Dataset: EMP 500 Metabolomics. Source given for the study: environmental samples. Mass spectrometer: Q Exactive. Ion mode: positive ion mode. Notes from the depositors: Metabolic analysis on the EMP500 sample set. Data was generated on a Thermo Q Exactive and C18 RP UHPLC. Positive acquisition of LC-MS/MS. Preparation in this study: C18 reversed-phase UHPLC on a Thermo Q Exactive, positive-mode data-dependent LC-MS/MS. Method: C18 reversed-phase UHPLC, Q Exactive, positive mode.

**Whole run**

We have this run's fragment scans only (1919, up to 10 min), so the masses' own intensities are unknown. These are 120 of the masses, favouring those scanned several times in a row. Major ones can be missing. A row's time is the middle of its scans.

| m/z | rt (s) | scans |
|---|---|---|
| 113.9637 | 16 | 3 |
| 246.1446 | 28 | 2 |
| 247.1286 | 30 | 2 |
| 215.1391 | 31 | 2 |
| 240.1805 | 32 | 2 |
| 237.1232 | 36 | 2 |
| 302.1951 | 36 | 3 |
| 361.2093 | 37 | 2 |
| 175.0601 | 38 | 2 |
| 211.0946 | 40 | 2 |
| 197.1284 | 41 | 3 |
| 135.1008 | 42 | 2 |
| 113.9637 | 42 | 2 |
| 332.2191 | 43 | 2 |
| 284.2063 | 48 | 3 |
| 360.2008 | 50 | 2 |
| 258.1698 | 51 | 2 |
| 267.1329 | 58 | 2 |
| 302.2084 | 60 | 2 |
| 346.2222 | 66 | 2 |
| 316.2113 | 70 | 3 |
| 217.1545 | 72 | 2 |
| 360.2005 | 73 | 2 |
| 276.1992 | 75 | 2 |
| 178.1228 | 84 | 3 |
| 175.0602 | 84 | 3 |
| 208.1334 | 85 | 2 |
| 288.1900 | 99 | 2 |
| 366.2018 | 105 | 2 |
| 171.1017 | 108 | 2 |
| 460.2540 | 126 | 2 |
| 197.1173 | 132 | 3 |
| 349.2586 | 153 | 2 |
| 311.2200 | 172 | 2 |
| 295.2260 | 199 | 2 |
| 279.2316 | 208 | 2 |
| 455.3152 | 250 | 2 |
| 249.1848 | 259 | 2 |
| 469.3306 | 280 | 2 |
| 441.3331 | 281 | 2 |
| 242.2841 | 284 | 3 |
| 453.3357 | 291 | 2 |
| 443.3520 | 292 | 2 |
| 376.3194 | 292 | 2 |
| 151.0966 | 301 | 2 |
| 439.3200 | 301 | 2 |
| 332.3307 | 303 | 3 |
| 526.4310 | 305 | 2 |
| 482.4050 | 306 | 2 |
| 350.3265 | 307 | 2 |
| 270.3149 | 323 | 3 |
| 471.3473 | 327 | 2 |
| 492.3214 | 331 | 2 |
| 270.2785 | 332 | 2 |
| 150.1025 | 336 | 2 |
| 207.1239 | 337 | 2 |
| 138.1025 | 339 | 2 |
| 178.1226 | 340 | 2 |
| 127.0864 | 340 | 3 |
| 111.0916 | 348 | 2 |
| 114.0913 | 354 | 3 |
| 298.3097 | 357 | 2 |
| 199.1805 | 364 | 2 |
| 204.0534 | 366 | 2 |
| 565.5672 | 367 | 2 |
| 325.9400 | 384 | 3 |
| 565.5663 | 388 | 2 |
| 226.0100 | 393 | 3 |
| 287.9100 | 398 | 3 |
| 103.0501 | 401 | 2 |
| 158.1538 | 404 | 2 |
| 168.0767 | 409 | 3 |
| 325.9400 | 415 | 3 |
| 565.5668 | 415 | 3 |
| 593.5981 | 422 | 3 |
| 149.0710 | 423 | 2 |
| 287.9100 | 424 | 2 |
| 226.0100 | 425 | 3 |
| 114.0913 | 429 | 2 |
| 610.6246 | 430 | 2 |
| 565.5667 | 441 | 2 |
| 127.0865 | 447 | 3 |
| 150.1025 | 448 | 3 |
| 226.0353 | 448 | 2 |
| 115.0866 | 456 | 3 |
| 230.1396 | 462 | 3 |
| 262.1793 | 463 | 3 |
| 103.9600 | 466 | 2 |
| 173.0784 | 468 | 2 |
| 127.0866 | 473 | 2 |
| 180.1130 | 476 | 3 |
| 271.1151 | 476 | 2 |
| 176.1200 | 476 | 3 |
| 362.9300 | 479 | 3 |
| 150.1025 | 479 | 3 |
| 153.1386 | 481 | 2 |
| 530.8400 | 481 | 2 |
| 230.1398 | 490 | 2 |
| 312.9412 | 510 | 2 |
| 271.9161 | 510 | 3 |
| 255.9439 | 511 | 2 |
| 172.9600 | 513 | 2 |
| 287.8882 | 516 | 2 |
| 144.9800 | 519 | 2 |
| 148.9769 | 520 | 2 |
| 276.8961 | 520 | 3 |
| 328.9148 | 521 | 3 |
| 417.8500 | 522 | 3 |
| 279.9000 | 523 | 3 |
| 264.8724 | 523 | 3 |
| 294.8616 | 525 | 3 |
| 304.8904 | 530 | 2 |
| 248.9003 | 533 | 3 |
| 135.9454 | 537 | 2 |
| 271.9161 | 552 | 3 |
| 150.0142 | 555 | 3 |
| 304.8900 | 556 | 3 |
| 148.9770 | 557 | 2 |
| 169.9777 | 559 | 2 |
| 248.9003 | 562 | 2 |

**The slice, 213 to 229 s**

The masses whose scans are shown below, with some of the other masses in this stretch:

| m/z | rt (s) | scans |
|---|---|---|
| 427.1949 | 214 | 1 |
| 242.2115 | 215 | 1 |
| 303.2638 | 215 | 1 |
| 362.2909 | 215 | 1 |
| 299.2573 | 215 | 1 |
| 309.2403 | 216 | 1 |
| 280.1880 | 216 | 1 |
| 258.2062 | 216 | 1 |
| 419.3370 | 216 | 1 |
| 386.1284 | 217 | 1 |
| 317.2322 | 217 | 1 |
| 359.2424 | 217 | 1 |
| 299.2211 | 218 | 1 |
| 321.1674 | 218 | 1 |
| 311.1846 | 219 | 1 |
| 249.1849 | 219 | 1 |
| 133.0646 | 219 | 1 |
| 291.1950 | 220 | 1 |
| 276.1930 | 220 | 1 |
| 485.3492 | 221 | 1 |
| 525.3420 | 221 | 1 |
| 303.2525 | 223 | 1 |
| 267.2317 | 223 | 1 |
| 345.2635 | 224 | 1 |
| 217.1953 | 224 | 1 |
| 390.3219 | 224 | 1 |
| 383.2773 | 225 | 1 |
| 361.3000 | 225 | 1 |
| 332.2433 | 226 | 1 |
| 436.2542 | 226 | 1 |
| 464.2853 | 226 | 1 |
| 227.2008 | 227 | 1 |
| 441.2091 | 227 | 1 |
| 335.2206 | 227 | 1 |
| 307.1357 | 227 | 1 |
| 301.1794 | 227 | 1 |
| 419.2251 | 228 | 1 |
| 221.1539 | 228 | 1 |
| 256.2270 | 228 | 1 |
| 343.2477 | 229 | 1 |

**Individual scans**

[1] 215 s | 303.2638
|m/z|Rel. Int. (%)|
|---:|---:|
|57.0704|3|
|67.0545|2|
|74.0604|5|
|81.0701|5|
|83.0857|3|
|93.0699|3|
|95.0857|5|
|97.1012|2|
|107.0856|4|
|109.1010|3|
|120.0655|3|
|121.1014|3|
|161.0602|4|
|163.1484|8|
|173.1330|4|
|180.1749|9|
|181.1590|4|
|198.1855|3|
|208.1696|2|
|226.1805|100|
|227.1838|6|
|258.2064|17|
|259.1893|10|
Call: Tentative composition C16H35N2O3+. Confidence 0.60.
Peaks: 74.0604 = C3H8NO+; 81.0701 = C6H9+; 95.0857 = C7H11+; 163.1484 = C12H19+; 226.1805 = C13H24NO2+; 258.2064 = C14H28NO3+ (C2H7N lost)

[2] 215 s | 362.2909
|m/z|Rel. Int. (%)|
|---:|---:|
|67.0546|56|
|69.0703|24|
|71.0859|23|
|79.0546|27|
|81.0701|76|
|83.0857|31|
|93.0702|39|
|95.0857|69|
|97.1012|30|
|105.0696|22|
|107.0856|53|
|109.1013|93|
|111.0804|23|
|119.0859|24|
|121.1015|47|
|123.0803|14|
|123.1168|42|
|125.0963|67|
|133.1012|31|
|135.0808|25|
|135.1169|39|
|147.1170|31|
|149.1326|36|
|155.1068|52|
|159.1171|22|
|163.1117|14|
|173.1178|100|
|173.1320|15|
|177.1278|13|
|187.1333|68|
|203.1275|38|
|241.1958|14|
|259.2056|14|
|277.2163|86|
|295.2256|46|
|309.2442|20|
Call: Likely formula C19H36O5 ([M+NH4]+, ion C19H40NO5+). Confidence 0.96.
Peaks: 67.0546 = C5H7+; 69.0703 = C5H9+; 71.0859 = C5H11+; 79.0546 = C6H7+; 81.0701 = C6H9+; 83.0857 = C6H11+; 93.0702 = C7H9+; 95.0857 = C7H11+; 97.1012 = C7H13+; 105.0696 = C8H9+; 107.0856 = C8H11+; 109.1013 = C8H13+; 111.0804 = C7H11O+; 119.0859 = C9H11+; 121.1015 = C9H13+; 123.0803 = C8H11O+; 123.1168 = C9H15+; 125.0963 = C8H13O+; 133.1012 = C10H13+; 135.0808 = C9H11O+; 135.1169 = C10H15+; 147.1170 = C11H15+; 149.1326 = C11H17+; 155.1068 = C9H15O2+; 159.1171 = C12H15+; 163.1117 = C11H15O+; 173.1178 = C9H17O3+ (C10H23NO2 lost); 173.1320 = C13H17+; 177.1278 = C12H17O+; 187.1333 = C10H19O3+ (C9H21NO2 lost); 203.1275 = C10H19O4+ (C9H21NO lost); 259.2056 = C18H27O+; 277.2163 = C18H29O2+; 295.2256 = C18H31O3+; 309.2442 = C19H33O3+ (2 H2O + NH3 lost)

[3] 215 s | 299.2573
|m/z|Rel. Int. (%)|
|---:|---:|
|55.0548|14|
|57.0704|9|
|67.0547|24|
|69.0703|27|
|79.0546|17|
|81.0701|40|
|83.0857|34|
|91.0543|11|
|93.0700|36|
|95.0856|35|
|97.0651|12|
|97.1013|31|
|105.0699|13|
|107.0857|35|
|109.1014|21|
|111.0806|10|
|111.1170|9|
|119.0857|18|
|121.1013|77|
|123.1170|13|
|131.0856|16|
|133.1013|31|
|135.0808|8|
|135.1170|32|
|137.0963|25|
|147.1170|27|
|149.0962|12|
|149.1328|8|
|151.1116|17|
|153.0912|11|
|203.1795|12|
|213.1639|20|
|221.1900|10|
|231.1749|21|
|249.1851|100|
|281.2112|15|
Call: Ion formula C18H35O3+; adduct and structure open. Confidence 0.99.
Peaks: 55.0548 = C4H7+; 57.0704 = C4H9+; 67.0547 = C5H7+; 69.0703 = C5H9+; 79.0546 = C6H7+; 81.0701 = C6H9+; 83.0857 = C6H11+; 91.0543 = C7H7+; 93.0700 = C7H9+; 95.0856 = C7H11+; 97.0651 = C6H9O+; 97.1013 = C7H13+; 105.0699 = C8H9+; 107.0857 = C8H11+; 109.1014 = C8H13+ (C10H22O3 lost); 111.0806 = C7H11O+ (C11H24O2 lost); 111.1170 = C8H15+ (C10H20O3 lost); 119.0857 = C9H11+; 121.1013 = C9H13+; 123.1170 = C9H15+ (C9H20O3 lost); 131.0856 = C10H11+; 133.1013 = C10H13+; 135.0808 = C9H11O+; 135.1170 = C10H15+; 137.0963 = C9H13O+; 147.1170 = C11H15+; 149.0962 = C10H13O+; 149.1328 = C11H17+; 151.1116 = C10H15O+; 153.0912 = C9H13O2+; 203.1795 = C15H23+; 221.1900 = C15H25O+

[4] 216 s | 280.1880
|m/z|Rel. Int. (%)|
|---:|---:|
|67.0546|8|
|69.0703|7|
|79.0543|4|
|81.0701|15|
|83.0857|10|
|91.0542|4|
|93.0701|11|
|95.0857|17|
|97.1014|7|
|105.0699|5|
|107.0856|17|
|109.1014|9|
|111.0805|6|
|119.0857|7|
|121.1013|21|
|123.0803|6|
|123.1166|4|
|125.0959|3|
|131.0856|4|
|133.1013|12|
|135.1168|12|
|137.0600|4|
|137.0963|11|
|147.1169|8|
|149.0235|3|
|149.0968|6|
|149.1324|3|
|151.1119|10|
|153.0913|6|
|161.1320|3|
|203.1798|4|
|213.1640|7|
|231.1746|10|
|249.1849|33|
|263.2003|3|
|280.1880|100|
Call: Tentative composition C14H27NNaO3+. This ion alone may not settle the call. Confidence 0.89.
Peaks: 67.0546 = C5H7+; 69.0703 = C5H9+; 79.0543 = C6H7+; 81.0701 = C6H9+ (C8H18NNaO3 lost); 83.0857 = C6H11+ (C8H16NNaO3 lost); 91.0542 = C7H7+; 93.0701 = C7H9+; 95.0857 = C7H11+ (C7H16NNaO3 lost); 97.1014 = C7H13+ (C7H14NNaO3 lost); 105.0699 = C8H9+; 107.0856 = C8H11+; 109.1014 = C8H13+ (C6H14NNaO3 lost); 111.0805 = C7H11O+ (C7H16NNaO2 lost); 119.0857 = C9H11+; 121.1013 = C9H13+; 123.0803 = C8H11O+; 123.1166 = C9H15+ (C5H12NNaO3 lost); 125.0959 = C8H13O+ (C6H14NNaO2 lost); 131.0856 = C10H11+; 133.1013 = C10H13+; 135.1168 = C10H15+; 137.0600 = C8H9O2+; 137.0963 = C9H13O+; 147.1169 = C11H15+; 149.0968 = C10H13O+; 149.1324 = C11H17+; 151.1119 = C10H15O+; 153.0913 = C9H13O2+; 161.1320 = C12H17+; 280.1880 = C14H27NNaO3+ (precursor)

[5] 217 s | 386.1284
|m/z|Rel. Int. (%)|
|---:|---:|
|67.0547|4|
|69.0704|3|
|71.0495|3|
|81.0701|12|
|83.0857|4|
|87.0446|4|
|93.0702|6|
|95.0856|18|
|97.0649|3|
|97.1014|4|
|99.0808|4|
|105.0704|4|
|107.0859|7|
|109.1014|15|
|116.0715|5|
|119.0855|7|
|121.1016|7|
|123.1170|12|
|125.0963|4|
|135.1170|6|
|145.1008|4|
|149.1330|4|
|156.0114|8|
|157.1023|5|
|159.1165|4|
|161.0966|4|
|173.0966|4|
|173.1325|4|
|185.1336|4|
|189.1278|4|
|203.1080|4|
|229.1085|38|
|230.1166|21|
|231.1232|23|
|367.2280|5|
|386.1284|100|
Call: Likely formula C18H19N5O3S ([M+H]+, ion C18H20N5O3S+). A better scan would help confirm this. Confidence 0.92.
Peaks: 67.0547 = C5H7+; 69.0704 = C5H9+; 71.0495 = C4H7O+; 81.0701 = C6H9+; 83.0857 = C6H11+; 87.0446 = C4H7O2+; 93.0702 = C7H9+; 95.0856 = C7H11+; 97.0649 = C6H9O+; 97.1014 = C7H13+; 99.0808 = C6H11O+; 105.0704 = C8H9+; 107.0859 = C8H11+; 109.1014 = C8H13+; 116.0715 = C5H10NO2+; 119.0855 = C9H11+; 121.1016 = C9H13+; 123.1170 = C9H15+; 125.0963 = C8H13O+; 135.1170 = C10H15+; 145.1008 = C11H13+; 156.0114 = C6H6NO2S+; 157.1023 = C12H13+; 159.1165 = C12H15+; 161.0966 = C11H13O+; 173.0966 = C12H13O+; 173.1325 = C13H17+; 185.1336 = C14H17+; 189.1278 = C13H17O+ (C5H3N5O2S lost); 203.1080 = C13H15O2+ (C5H5N5OS lost); 229.1085 = C12H13N4O+ (C6H7NO2S lost); 231.1232 = C12H15N4O+ (C6H5NO2S lost); 386.1284 = C18H20N5O3S+ (precursor)

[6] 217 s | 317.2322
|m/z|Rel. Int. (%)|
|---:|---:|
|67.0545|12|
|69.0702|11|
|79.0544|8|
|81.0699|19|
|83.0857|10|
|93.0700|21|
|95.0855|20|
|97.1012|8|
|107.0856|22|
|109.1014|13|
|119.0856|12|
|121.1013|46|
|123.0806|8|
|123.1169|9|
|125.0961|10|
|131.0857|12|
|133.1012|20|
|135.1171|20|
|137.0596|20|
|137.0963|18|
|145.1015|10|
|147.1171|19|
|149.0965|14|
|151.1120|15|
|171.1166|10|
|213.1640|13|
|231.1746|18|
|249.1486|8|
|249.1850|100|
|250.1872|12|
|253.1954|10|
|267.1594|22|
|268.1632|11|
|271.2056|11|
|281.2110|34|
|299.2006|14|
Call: Likely formula C17H32O5 ([M+H]+, ion C17H33O5+). Confidence 0.97.
Peaks: 67.0545 = C5H7+; 69.0702 = C5H9+; 79.0544 = C6H7+; 81.0699 = C6H9+; 83.0857 = C6H11+; 93.0700 = C7H9+; 95.0855 = C7H11+; 97.1012 = C7H13+; 107.0856 = C8H11+; 109.1014 = C8H13+; 119.0856 = C9H11+; 121.1013 = C9H13+; 123.0806 = C8H11O+; 123.1169 = C9H15+ (C8H18O5 lost); 125.0961 = C8H13O+ (C9H20O4 lost); 131.0857 = C10H11+; 133.1012 = C10H13+; 135.1171 = C10H15+; 137.0596 = C8H9O2+; 137.0963 = C9H13O+; 145.1015 = C11H13+; 147.1171 = C11H15+; 149.0965 = C10H13O+; 151.1120 = C10H15O+; 171.1166 = C13H15+; 213.1640 = C16H21+; 231.1746 = C16H23O+; 249.1850 = C16H25O2+; 281.2110 = C17H29O3+ (2 H2O lost)

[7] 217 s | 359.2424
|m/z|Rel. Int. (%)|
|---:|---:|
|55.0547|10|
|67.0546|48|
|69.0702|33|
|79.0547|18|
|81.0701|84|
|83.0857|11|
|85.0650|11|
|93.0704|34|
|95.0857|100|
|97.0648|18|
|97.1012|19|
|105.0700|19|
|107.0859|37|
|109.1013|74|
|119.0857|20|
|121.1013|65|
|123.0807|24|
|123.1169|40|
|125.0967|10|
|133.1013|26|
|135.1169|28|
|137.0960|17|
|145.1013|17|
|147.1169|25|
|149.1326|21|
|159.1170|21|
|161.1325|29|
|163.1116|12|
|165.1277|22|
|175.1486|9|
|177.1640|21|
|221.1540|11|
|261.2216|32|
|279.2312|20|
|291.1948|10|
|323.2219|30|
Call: Likely formula C19H34O6 ([M+H]+, ion C19H35O6+). Confidence 0.75.
Peaks: 55.0547 = C4H7+; 67.0546 = C5H7+; 69.0702 = C5H9+; 79.0547 = C6H7+; 81.0701 = C6H9+; 83.0857 = C6H11+; 85.0650 = C5H9O+; 93.0704 = C7H9+; 95.0857 = C7H11+; 97.0648 = C6H9O+; 97.1012 = C7H13+; 105.0700 = C8H9+; 107.0859 = C8H11+; 109.1013 = C8H13+; 119.0857 = C9H11+; 121.1013 = C9H13+; 123.0807 = C8H11O+; 123.1169 = C9H15+; 125.0967 = C8H13O+; 133.1013 = C10H13+; 135.1169 = C10H15+; 137.0960 = C9H13O+; 145.1013 = C11H13+; 147.1169 = C11H15+; 149.1326 = C11H17+; 159.1170 = C12H15+; 161.1325 = C12H17+; 163.1116 = C11H15O+; 165.1277 = C11H17O+ (C8H18O5 lost); 175.1486 = C13H19+; 177.1640 = C13H21+ (C6H14O6 lost); 261.2216 = C18H29O+; 279.2312 = C18H31O2+ (CH4O4 lost); 291.1948 = C18H27O3+; 323.2219 = C19H31O4+ (2 H2O lost)

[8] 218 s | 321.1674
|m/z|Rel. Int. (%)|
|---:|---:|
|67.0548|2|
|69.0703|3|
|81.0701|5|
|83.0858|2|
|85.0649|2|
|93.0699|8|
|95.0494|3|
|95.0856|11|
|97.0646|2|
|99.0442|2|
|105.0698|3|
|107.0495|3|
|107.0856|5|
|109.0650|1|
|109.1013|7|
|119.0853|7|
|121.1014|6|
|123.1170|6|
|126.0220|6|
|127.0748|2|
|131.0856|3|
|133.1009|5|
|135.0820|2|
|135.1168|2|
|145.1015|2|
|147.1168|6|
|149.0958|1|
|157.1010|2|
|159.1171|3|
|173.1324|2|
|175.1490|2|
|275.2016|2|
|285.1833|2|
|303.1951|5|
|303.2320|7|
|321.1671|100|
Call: Tentative composition C16H26NaO5+. Confidence 0.60.
Peaks: 67.0548 = C5H7+; 69.0703 = C5H9+; 81.0701 = C6H9+; 83.0858 = C6H11+; 85.0649 = C5H9O+; 93.0699 = C7H9+; 95.0494 = C6H7O+; 95.0856 = C7H11+; 97.0646 = C6H9O+; 99.0442 = C5H7O2+; 105.0698 = C8H9+; 107.0495 = C7H7O+; 107.0856 = C8H11+; 109.0650 = C7H9O+; 109.1013 = C8H13+; 119.0853 = C9H11+; 121.1014 = C9H13+; 123.1170 = C9H15+ (C7H11NaO5 lost); 127.0748 = C7H11O2+ (C9H15NaO3 lost); 131.0856 = C10H11+; 133.1009 = C10H13+ (C6H13NaO5 lost); 135.1168 = C10H15+ (C6H11NaO5 lost); 145.1015 = C11H13+; 147.1168 = C11H15+ (C5H11NaO5 lost); 149.0958 = C10H13O+ (C6H13NaO4 lost); 157.1010 = C12H13+; 159.1171 = C12H15+; 173.1324 = C13H17+; 175.1490 = C13H19+ (C3H7NaO5 lost); 321.1671 = C16H26NaO5+ (precursor)

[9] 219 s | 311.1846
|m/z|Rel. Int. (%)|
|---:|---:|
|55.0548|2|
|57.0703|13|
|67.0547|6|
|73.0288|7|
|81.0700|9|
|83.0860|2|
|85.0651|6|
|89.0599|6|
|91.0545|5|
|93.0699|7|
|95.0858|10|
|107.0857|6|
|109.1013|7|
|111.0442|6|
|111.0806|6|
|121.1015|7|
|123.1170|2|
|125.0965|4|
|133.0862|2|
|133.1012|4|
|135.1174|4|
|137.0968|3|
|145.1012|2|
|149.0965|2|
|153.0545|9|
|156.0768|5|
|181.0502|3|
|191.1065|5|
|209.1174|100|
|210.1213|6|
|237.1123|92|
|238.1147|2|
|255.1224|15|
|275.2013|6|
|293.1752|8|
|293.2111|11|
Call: Likely formula C17H26O5 ([M+H]+, ion C17H27O5+). Confidence 0.86.
Peaks: 57.0703 = C4H9+; 67.0547 = C5H7+; 73.0288 = C3H5O2+; 81.0700 = C6H9+; 85.0651 = C5H9O+; 91.0545 = C7H7+; 93.0699 = C7H9+; 95.0858 = C7H11+; 107.0857 = C8H11+; 109.1013 = C8H13+; 111.0442 = C6H7O2+; 111.0806 = C7H11O+; 121.1015 = C9H13+ (C8H14O5 lost); 125.0965 = C8H13O+ (C9H14O4 lost); 133.1012 = C10H13+ (C7H14O5 lost); 135.1174 = C10H15+ (C7H12O5 lost); 153.0545 = C8H9O3+ (C9H18O2 lost); 191.1065 = C12H15O2+ (C5H12O3 lost); 209.1174 = C12H17O3+ (C5H10O2 lost); 237.1123 = C13H17O4+ (C4H10O lost); 255.1224 = C13H19O5+ (C4H8 lost); 293.1752 = C17H25O4+ (H2O lost)

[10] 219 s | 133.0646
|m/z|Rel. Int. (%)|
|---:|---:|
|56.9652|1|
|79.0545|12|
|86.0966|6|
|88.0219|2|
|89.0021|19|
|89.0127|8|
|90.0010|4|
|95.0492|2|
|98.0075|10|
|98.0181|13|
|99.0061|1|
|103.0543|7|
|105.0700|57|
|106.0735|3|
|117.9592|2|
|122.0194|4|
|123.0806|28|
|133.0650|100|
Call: Precursor loses CO to 105.0700, CH2O to 103.0543. Small ions: 105.0700 C8H9+, 103.0543 C8H7+, 86.0966 C5H12N+, 79.0545 C6H7+.

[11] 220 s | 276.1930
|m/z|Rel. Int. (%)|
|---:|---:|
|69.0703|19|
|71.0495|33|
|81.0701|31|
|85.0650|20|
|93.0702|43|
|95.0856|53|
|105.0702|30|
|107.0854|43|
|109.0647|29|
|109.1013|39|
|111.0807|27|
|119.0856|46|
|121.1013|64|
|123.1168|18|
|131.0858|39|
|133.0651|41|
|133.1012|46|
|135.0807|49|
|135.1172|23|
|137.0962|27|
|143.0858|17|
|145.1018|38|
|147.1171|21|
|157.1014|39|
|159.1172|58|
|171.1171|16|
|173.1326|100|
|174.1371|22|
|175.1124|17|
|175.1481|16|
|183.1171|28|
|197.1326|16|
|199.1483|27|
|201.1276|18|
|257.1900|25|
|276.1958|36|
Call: Small ions: 135.1172 C10H15+, 123.1168 C9H15+, 121.1013 C9H13+, 111.0807 C7H11O+, 109.1013 C8H13+, 107.0854 C8H11+, 95.0856 C7H11+, 93.0702 C7H9+, 81.0701 C6H9+, 71.0495 C4H7O+, 69.0703 C5H9+.

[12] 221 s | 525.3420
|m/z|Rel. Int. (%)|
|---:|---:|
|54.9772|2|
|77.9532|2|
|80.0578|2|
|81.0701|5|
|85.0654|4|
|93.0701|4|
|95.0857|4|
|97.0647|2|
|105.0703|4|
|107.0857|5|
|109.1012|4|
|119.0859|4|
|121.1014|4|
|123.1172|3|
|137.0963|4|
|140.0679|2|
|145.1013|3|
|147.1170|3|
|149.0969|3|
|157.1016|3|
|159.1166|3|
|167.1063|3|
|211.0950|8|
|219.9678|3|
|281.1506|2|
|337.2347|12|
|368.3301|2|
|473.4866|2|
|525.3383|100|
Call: Small ions: 159.1166 C12H15+, 157.1016 C12H13+, 149.0969 C10H13O+, 147.1170 C11H15+, 145.1013 C11H13+, 123.1172 C9H15+, 121.1014 C9H13+, 119.0859 C9H11+, 109.1012 C8H13+, 107.0857 C8H11+, 105.0703 C8H9+, 95.0857 C7H11+, 93.0701 C7H9+, 85.0654 C5H9O+, 81.0701 C6H9+.

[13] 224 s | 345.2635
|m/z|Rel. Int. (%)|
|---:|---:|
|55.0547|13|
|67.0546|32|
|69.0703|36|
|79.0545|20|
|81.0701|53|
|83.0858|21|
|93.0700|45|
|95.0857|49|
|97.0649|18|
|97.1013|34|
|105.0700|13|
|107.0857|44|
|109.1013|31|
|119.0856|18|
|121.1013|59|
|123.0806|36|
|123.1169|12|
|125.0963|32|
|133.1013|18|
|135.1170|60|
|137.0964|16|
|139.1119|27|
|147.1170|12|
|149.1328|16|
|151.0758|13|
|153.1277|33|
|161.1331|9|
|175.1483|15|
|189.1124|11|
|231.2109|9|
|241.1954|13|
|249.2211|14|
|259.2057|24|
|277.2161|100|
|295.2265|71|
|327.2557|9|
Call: Likely formula C19H36O5 ([M+H]+, ion C19H37O5+). Confidence 0.98. Class: Fatty Acyls.
Peaks: 55.0547 = C4H7+; 67.0546 = C5H7+; 69.0703 = C5H9+; 79.0545 = C6H7+; 81.0701 = C6H9+; 83.0858 = C6H11+; 93.0700 = C7H9+; 95.0857 = C7H11+; 97.0649 = C6H9O+; 97.1013 = C7H13+; 105.0700 = C8H9+; 107.0857 = C8H11+; 109.1013 = C8H13+; 119.0856 = C9H11+; 121.1013 = C9H13+; 123.0806 = C8H11O+; 123.1169 = C9H15+; 125.0963 = C8H13O+; 133.1013 = C10H13+; 135.1170 = C10H15+; 137.0964 = C9H13O+; 139.1119 = C9H15O+; 147.1170 = C11H15+; 149.1328 = C11H17+; 151.0758 = C9H11O2+; 153.1277 = C10H17O+ (C9H20O4 lost); 161.1331 = C12H17+; 175.1483 = C13H19+; 189.1124 = C9H17O4+ (C10H20O lost); 231.2109 = C17H27+; 241.1954 = C18H25+; 249.2211 = C17H29O+; 259.2057 = C18H27O+; 277.2161 = C18H29O2+; 295.2265 = C18H31O3+

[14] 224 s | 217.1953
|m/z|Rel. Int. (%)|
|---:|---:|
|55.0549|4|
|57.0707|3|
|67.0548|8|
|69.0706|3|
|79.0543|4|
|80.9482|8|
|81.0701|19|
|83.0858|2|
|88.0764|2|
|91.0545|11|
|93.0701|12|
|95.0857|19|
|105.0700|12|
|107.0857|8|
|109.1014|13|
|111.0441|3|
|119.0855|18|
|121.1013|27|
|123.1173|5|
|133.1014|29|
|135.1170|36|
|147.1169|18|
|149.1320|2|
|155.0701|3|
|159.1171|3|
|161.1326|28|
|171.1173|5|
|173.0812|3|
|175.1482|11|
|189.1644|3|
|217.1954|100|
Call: Ion formula C16H25+; adduct and structure open. May be an in-source fragment. Confidence 1.00.
Peaks: 55.0549 = C4H7+ (C12H18 lost); 57.0707 = C4H9+ (C12H16 lost); 67.0548 = C5H7+ (C11H18 lost); 69.0706 = C5H9+ (C11H16 lost); 79.0543 = C6H7+ (C10H18 lost); 81.0701 = C6H9+ (C10H16 lost); 83.0858 = C6H11+ (C10H14 lost); 91.0545 = C7H7+ (C9H18 lost); 93.0701 = C7H9+ (C9H16 lost); 95.0857 = C7H11+ (C9H14 lost); 105.0700 = C8H9+ (C8H16 lost); 107.0857 = C8H11+ (C8H14 lost); 109.1014 = C8H13+ (C8H12 lost); 119.0855 = C9H11+ (C7H14 lost); 121.1013 = C9H13+ (C7H12 lost); 123.1173 = C9H15+ (C7H10 lost); 133.1014 = C10H13+ (C6H12 lost); 135.1170 = C10H15+ (C6H10 lost); 147.1169 = C11H15+ (C5H10 lost); 149.1320 = C11H17+ (C5H8 lost); 159.1171 = C12H15+ (C4H10 lost); 161.1326 = C12H17+ (C4H8 lost); 175.1482 = C13H19+ (C3H6 lost); 189.1644 = C14H21+ (C2H4 lost); 217.1954 = C16H25+ (precursor)

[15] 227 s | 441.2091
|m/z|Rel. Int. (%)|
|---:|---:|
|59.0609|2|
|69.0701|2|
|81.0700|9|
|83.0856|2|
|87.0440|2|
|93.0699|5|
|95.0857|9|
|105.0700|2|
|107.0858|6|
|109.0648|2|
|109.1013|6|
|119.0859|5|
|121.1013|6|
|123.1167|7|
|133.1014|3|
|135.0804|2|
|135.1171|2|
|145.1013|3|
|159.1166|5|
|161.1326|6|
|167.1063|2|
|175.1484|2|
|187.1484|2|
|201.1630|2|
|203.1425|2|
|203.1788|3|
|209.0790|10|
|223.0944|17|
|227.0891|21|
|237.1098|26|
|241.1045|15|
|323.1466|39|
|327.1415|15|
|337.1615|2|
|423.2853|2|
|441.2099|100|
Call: Likely formula C20H34O9 ([M+Na]+, ion C20H34NaO9+). Confidence 0.94.
Peaks: 69.0701 = C5H9+; 81.0700 = C6H9+; 83.0856 = C6H11+; 87.0440 = C4H7O2+; 93.0699 = C7H9+; 95.0857 = C7H11+; 105.0700 = C8H9+; 107.0858 = C8H11+; 109.0648 = C7H9O+; 109.1013 = C8H13+; 119.0859 = C9H11+; 121.1013 = C9H13+; 123.1167 = C9H15+; 133.1014 = C10H13+; 135.0804 = C9H11O+; 135.1171 = C10H15+; 145.1013 = C11H13+; 159.1166 = C12H15+; 161.1326 = C12H17+; 167.1063 = C10H15O2+; 175.1484 = C13H19+; 187.1484 = C14H19+; 201.1630 = C15H21+; 203.1425 = C14H19O+; 203.1788 = C15H23+; 209.0790 = C9H14NaO4+; 223.0944 = C10H16NaO4+; 227.0891 = C9H16NaO5+; 237.1098 = C11H18NaO4+; 241.1045 = C10H18NaO5+; 323.1466 = C15H24NaO6+ (C5H10O3 lost); 327.1415 = C14H24NaO7+ (C6H10O2 lost); 337.1615 = C16H26NaO6+ (C4H8O3 lost); 441.2099 = C20H34NaO9+ (precursor)

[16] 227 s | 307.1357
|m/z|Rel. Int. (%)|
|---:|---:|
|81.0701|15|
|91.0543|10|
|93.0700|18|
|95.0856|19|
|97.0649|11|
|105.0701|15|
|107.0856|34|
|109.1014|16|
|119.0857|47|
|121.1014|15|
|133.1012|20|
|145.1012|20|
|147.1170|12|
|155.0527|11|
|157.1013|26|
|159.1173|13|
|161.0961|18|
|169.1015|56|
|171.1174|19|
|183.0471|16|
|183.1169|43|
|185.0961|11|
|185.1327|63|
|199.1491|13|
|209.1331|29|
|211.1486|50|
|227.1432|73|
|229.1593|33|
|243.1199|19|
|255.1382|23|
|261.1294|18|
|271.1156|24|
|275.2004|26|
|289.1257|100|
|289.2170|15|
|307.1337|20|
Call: Tentative composition C17H23O3S+. Confidence 0.80.
Peaks: 81.0701 = C6H9+; 91.0543 = C7H7+; 93.0700 = C7H9+; 95.0856 = C7H11+; 97.0649 = C6H9O+; 105.0701 = C8H9+; 107.0856 = C8H11+; 109.1014 = C8H13+ (C9H10O3S lost); 119.0857 = C9H11+ (C8H12O3S lost); 121.1014 = C9H13+ (C8H10O3S lost); 133.1012 = C10H13+ (C7H10O3S lost); 145.1012 = C11H13+ (C6H10O3S lost); 147.1170 = C11H15+ (C6H8O3S lost); 155.0527 = C8H11OS+ (C9H12O2 lost); 157.1013 = C12H13+ (C5H10O3S lost); 159.1173 = C12H15+ (C5H8O3S lost); 161.0961 = C11H13O+ (C6H10O2S lost); 169.1015 = C13H13+ (C4H10O3S lost); 171.1174 = C13H15+ (C4H8O3S lost); 183.0471 = C9H11O2S+ (C8H12O lost); 183.1169 = C14H15+ (C3H8O3S lost); 185.0961 = C13H13O+ (C4H10O2S lost); 185.1327 = C14H17+ (C3H6O3S lost); 199.1491 = C15H19+ (C2H4O3S lost); 209.1331 = C16H17+; 211.1486 = C16H19+ (CH4O3S lost); 227.1432 = C16H19O+ (CH4O2S lost); 229.1593 = C16H21O+ (CH2O2S lost); 243.1199 = C16H19S+ (CH2O2 + H2O lost); 255.1382 = C17H19O2+; 271.1156 = C17H19OS+ (2 H2O lost); 289.1257 = C17H21O2S+ (H2O lost); 307.1337 = C17H23O3S+ (precursor)

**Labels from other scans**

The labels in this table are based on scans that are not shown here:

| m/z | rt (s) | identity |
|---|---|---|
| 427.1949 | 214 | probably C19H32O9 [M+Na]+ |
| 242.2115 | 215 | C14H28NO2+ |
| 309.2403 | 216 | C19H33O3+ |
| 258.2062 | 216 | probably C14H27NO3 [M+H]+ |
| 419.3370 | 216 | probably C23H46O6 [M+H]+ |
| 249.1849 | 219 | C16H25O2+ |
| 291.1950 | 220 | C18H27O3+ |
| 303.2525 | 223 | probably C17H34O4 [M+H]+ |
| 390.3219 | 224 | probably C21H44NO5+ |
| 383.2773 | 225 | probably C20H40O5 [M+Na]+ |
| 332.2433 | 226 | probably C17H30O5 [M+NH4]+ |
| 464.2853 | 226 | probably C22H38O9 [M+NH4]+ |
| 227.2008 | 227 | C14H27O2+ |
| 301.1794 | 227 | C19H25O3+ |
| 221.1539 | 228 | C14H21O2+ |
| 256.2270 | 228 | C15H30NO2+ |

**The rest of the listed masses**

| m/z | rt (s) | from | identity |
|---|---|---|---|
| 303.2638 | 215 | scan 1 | tentatively C16H35N2O3+ |
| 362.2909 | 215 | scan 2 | probably C19H36O5 [M+NH4]+ |
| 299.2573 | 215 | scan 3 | C18H35O3+ |
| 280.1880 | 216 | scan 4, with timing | probably [M+Na]+ of the molecule that gives 258.2062 (C14H27NO3) |
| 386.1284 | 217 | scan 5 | probably C18H19N5O3S [M+H]+ |
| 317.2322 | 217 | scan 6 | probably C17H32O5 [M+H]+ |
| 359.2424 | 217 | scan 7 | probably C19H34O6 [M+H]+ |
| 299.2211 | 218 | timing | probably [M+H-H2O]+ of the molecule that gives 317.2322 (C17H32O5) |
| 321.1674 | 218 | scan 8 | tentatively C16H26NaO5+ |
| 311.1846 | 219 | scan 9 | probably C17H26O5 [M+H]+ |
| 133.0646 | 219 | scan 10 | unknown |
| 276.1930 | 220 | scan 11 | unknown |
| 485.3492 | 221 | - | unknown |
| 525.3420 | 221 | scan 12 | unknown |
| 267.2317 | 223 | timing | probably [M+H-2H2O]+ of the molecule that gives 303.2525 (C17H34O4) |
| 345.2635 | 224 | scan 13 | probably C19H36O5 [M+H]+ |
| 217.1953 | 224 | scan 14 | C16H25+ |
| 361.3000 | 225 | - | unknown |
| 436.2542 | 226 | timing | probably [M+NH4]+ of the molecule that gives 441.2091 (C20H34O9) |
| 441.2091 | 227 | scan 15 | probably C20H34O9 [M+Na]+ |
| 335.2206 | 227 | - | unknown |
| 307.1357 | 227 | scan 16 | tentatively C17H23O3S+ |
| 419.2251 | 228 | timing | probably [M+H]+ of the molecule that gives 441.2091 (C20H34O9) |
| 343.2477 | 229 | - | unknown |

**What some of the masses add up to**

- At 216 s, 2 masses probably come from one molecule, C14H27NO3: 258.2062 [M+H]+ and 280.1880 [M+Na]+.
- At 217 s, 2 masses probably come from one molecule, C17H32O5: 317.2322 [M+H]+ and 299.2211 [M+H-H2O]+.
- At 223 s, 2 masses probably come from one molecule, C17H34O4: 303.2525 [M+H]+ and 267.2317 [M+H-2H2O]+.
- At 227 s, 3 masses probably come from one molecule, C20H34O9: 441.2091 [M+Na]+, 419.2251 [M+H]+ and 436.2542 [M+NH4]+.